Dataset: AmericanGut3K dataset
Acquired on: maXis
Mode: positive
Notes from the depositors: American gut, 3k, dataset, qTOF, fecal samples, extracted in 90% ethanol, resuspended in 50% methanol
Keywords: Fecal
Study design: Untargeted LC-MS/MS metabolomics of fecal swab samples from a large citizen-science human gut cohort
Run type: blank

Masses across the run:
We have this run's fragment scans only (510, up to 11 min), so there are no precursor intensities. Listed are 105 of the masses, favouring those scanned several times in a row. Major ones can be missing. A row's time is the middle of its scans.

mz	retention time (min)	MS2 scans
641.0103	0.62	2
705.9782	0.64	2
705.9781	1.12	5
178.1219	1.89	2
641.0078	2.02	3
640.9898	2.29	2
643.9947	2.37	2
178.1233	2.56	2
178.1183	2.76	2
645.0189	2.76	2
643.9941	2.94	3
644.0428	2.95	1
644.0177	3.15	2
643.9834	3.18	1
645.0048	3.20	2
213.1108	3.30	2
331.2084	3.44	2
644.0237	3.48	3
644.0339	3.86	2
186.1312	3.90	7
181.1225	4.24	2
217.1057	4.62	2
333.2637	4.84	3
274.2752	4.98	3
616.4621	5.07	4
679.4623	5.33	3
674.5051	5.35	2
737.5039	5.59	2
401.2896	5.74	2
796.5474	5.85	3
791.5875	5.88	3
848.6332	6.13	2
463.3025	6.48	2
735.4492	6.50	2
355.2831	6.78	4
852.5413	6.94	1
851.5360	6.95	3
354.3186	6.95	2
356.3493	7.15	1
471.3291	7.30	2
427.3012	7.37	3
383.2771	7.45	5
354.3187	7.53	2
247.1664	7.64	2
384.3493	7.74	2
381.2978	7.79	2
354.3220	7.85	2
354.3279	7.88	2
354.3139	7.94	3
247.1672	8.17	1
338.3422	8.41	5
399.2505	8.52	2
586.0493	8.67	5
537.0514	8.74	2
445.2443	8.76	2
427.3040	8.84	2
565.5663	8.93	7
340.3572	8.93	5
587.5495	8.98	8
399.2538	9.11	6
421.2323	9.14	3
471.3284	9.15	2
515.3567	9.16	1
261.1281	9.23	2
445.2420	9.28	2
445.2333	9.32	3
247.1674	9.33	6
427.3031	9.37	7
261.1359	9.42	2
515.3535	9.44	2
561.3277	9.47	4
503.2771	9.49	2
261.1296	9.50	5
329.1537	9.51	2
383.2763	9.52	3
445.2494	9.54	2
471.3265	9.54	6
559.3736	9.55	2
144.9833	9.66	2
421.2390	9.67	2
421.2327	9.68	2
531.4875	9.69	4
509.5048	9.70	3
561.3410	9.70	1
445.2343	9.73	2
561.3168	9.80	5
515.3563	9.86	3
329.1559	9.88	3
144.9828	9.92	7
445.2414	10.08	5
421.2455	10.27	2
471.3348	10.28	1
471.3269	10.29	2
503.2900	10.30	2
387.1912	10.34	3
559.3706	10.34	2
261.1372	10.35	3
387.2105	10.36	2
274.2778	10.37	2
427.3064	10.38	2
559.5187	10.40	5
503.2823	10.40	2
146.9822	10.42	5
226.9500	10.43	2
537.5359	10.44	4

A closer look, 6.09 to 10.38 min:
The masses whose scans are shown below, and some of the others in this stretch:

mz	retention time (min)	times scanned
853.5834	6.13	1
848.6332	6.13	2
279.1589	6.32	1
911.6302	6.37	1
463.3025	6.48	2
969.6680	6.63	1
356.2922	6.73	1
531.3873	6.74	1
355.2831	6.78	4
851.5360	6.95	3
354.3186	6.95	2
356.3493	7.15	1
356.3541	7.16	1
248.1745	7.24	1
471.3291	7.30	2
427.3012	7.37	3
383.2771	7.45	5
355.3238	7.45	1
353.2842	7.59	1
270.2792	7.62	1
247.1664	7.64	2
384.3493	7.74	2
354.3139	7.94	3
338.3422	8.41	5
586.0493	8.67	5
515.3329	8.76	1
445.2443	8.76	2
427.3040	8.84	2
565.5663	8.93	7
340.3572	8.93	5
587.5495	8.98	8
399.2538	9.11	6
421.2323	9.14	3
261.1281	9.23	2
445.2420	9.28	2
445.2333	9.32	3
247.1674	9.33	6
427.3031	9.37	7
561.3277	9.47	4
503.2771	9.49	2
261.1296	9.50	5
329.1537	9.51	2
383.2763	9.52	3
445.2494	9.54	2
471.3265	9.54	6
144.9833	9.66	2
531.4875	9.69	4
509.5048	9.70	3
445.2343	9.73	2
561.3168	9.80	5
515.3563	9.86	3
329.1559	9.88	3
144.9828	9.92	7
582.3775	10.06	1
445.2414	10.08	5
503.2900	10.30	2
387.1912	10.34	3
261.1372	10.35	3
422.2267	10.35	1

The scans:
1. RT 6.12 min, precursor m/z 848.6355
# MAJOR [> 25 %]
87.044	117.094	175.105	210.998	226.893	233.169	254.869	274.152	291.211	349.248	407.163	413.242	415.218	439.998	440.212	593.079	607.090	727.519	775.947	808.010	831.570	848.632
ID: Tentative composition C42H90NO15+. A better scan would help confirm this.

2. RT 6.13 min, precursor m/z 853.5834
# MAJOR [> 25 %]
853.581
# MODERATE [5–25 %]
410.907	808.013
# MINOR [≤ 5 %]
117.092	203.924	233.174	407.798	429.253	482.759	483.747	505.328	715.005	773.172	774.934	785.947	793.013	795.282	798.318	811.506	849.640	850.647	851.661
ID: Tentative composition C42H86NaO15+. This ion alone may not settle the call.

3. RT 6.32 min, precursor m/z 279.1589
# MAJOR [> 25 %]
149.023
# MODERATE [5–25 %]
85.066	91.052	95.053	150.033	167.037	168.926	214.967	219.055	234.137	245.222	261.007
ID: Likely formula C16H22O4 ([M+H]+, ion C16H23O4+). Confidence 0.89. Likely class: Benzene and substituted derivatives.
Candidates for C16H22O4 [M+H]+, with the chance of each: Diisobutyl phthalate, CC(C)COC(=O)c1ccccc1C(=O)OCC(C)C (9%); Dibutyl phthalate, CCCCOC(=O)c1ccccc1C(=O)OCCCC (4%); Octyl hydrogen phthalate, CCCCCCCCOC(=O)c1ccccc1C(=O)O (3%); not listed (84%)
Fragment ions: 149.023: C8H5O3+

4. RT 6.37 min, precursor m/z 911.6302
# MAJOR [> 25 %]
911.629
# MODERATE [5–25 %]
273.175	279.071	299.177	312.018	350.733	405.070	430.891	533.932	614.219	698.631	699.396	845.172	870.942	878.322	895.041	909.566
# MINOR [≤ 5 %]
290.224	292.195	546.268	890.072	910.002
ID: Tentative composition C45H92NaO16+. This ion alone may not settle the call.

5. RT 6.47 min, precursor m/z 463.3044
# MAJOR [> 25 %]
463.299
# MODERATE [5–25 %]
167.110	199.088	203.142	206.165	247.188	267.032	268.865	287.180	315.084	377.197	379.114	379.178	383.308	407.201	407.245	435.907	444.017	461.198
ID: Tentative composition C25H44NaO6+. This ion alone may not settle the call.

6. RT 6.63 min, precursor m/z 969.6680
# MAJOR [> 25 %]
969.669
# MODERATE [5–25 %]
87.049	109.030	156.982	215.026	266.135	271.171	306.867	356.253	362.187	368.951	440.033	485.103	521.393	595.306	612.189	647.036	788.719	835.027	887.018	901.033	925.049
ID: Tentative composition C48H98NaO17+. This ion alone may not settle the call.

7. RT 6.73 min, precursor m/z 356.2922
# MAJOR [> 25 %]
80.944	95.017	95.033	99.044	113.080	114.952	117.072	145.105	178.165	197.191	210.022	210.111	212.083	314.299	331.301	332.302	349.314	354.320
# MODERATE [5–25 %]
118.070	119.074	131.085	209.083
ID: Low-mass fragments fit 131.085 C10H11+, 99.044 C5H7O2+. Formula: undetermined. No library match.

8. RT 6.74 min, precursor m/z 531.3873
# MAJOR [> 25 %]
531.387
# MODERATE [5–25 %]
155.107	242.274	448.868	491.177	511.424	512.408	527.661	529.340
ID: Tentative composition C27H56NaO8+. This ion alone may not settle the call.

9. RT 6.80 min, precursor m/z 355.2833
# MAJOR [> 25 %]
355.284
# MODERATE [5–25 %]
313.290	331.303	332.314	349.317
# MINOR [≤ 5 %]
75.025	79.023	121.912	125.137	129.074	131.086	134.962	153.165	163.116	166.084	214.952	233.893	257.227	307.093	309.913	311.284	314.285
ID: Ion formula C21H39O4+; adduct and structure open. A better scan would help confirm this.

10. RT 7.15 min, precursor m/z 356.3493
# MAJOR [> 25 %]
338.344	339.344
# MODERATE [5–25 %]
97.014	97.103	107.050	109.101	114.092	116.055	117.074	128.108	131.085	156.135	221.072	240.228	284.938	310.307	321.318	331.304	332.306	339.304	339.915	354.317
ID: Low-mass fragments fit 131.085 C10H11+, 114.092 C6H12NO+, 109.101 C8H13+. Formula: undetermined. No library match.

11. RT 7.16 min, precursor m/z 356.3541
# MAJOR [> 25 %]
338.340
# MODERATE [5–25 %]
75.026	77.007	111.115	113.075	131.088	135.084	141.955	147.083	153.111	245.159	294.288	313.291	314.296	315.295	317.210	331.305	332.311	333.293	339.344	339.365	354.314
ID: Ion formula C22H46NO2+; adduct and structure open. A better scan would help confirm this.

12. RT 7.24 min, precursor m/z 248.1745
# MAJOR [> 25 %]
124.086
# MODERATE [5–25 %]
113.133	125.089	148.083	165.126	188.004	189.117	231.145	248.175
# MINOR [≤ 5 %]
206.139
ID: Ranked ion formulas (unconfirmed): C14H22N3O+, score 0.58. If right, neutral C14H21N3O, [M+H]+. Assuming C14H22N3O+: fragments: 165.126 C11H17O+, 124.086 C6H10N3+. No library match.

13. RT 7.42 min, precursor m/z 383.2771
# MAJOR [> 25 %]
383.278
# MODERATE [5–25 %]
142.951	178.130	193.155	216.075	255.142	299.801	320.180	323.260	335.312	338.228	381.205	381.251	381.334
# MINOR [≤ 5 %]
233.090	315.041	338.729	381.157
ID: Tentative composition C22H39O5+. A better scan would help confirm this.

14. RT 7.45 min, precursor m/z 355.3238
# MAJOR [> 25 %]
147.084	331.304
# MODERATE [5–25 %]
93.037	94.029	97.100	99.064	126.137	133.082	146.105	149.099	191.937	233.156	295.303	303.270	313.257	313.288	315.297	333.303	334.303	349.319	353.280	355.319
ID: Losses from the precursor: C2H4O2 to 295.303. Low-mass fragments fit 97.100 C7H13+, 94.029 C5H4NO+. Formula: undetermined. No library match.

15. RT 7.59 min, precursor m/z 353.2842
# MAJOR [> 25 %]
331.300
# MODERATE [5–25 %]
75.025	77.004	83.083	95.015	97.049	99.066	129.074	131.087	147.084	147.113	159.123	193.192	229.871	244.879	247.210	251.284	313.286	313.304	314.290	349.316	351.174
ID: Low-mass fragments fit 99.066 C3H7N4+. Formula: undetermined. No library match.

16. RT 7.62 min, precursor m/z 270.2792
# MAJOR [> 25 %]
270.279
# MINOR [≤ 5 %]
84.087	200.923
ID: Ion formula C17H36NO+; adduct and structure open. A better scan would help confirm this.

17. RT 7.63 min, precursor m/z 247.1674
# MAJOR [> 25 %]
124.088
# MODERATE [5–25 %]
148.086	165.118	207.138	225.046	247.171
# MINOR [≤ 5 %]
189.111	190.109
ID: Tentative composition C16H23O2+. Confidence 0.54.
Fragment ions: 207.138: C13H19O2+ loss of C3H4; 247.171: precursor

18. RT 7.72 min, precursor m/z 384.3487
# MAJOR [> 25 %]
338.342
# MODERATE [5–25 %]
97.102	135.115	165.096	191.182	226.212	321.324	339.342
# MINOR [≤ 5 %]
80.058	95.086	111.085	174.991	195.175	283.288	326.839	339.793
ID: Tentative composition C23H46NO3+. Confidence 0.83.
Fragment ions: 95.086: C7H11+; 97.102: C7H13+; 195.175: C13H23O+; 338.342: C22H44NO+ loss of CH2O2

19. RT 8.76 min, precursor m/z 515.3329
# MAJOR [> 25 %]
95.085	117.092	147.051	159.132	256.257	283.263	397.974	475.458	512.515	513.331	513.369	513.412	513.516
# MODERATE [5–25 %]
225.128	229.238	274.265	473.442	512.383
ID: Low-mass fragments fit 117.092 C6H13O2+, 95.085 C7H11+. Formula: undetermined. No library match.

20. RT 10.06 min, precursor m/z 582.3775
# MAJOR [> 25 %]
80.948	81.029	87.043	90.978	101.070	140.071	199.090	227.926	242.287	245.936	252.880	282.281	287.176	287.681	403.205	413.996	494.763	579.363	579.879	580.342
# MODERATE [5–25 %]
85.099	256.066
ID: Low-mass fragments fit 140.071 C7H10NO2+, 101.070 C4H9N2O+, 87.043 C4H7O2+. Formula: undetermined. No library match.

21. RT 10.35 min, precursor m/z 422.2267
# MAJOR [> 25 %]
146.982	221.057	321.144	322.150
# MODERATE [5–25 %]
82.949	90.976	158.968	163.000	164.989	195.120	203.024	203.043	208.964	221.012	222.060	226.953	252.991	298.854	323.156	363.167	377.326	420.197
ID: Tentative composition C17H38NNaO7P+. Confidence 0.60.
Fragment ions: 146.982: C2H5NaO4P+; 203.043: C6H13NaO4P+

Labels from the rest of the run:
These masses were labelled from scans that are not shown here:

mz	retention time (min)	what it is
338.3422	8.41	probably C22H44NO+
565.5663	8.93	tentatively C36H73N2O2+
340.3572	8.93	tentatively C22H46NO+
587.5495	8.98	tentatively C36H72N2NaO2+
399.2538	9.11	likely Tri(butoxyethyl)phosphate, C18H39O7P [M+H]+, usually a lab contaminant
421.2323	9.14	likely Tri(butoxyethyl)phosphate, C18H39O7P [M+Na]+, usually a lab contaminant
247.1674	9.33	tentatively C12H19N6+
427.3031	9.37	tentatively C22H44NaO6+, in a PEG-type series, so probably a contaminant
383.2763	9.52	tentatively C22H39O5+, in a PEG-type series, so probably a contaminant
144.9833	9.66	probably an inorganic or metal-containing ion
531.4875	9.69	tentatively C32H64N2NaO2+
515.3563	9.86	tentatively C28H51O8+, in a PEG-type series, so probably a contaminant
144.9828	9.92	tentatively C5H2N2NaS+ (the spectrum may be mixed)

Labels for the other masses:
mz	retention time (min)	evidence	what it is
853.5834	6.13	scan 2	tentatively C42H86NaO15+
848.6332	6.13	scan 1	tentatively C42H90NO15+
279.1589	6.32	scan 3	probably C16H22O4 [M+H]+
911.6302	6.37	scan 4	tentatively C45H92NaO16+
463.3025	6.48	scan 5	tentatively C25H44NaO6+
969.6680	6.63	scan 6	tentatively C48H98NaO17+
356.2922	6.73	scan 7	unassigned
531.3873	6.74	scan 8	tentatively C27H56NaO8+
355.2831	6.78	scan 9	probably C21H39O4+
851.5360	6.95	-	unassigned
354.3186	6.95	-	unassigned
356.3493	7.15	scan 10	unassigned
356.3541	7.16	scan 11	probably C22H46NO2+
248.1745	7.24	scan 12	unassigned
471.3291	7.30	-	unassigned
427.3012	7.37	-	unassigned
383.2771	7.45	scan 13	tentatively C22H39O5+
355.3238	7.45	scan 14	unassigned
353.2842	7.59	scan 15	unassigned
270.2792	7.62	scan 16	probably C17H36NO+
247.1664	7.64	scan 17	tentatively C16H23O2+
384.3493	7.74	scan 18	tentatively C23H46NO3+
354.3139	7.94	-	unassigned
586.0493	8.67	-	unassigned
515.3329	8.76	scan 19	unassigned
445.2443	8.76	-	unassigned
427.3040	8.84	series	probably a PEG-type polymer or detergent, one of a series 44.026 Da apart in neutral mass
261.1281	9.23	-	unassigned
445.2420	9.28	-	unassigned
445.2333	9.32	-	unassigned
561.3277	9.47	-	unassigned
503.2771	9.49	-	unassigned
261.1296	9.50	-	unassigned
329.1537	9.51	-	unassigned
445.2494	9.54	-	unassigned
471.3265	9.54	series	probably a PEG-type polymer or detergent, one of a series 44.026 Da apart in neutral mass
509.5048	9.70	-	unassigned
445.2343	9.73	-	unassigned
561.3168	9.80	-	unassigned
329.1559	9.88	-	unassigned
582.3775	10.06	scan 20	unassigned
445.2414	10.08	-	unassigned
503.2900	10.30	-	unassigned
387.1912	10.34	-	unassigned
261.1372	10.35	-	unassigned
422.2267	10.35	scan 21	tentatively C17H38NNaO7P+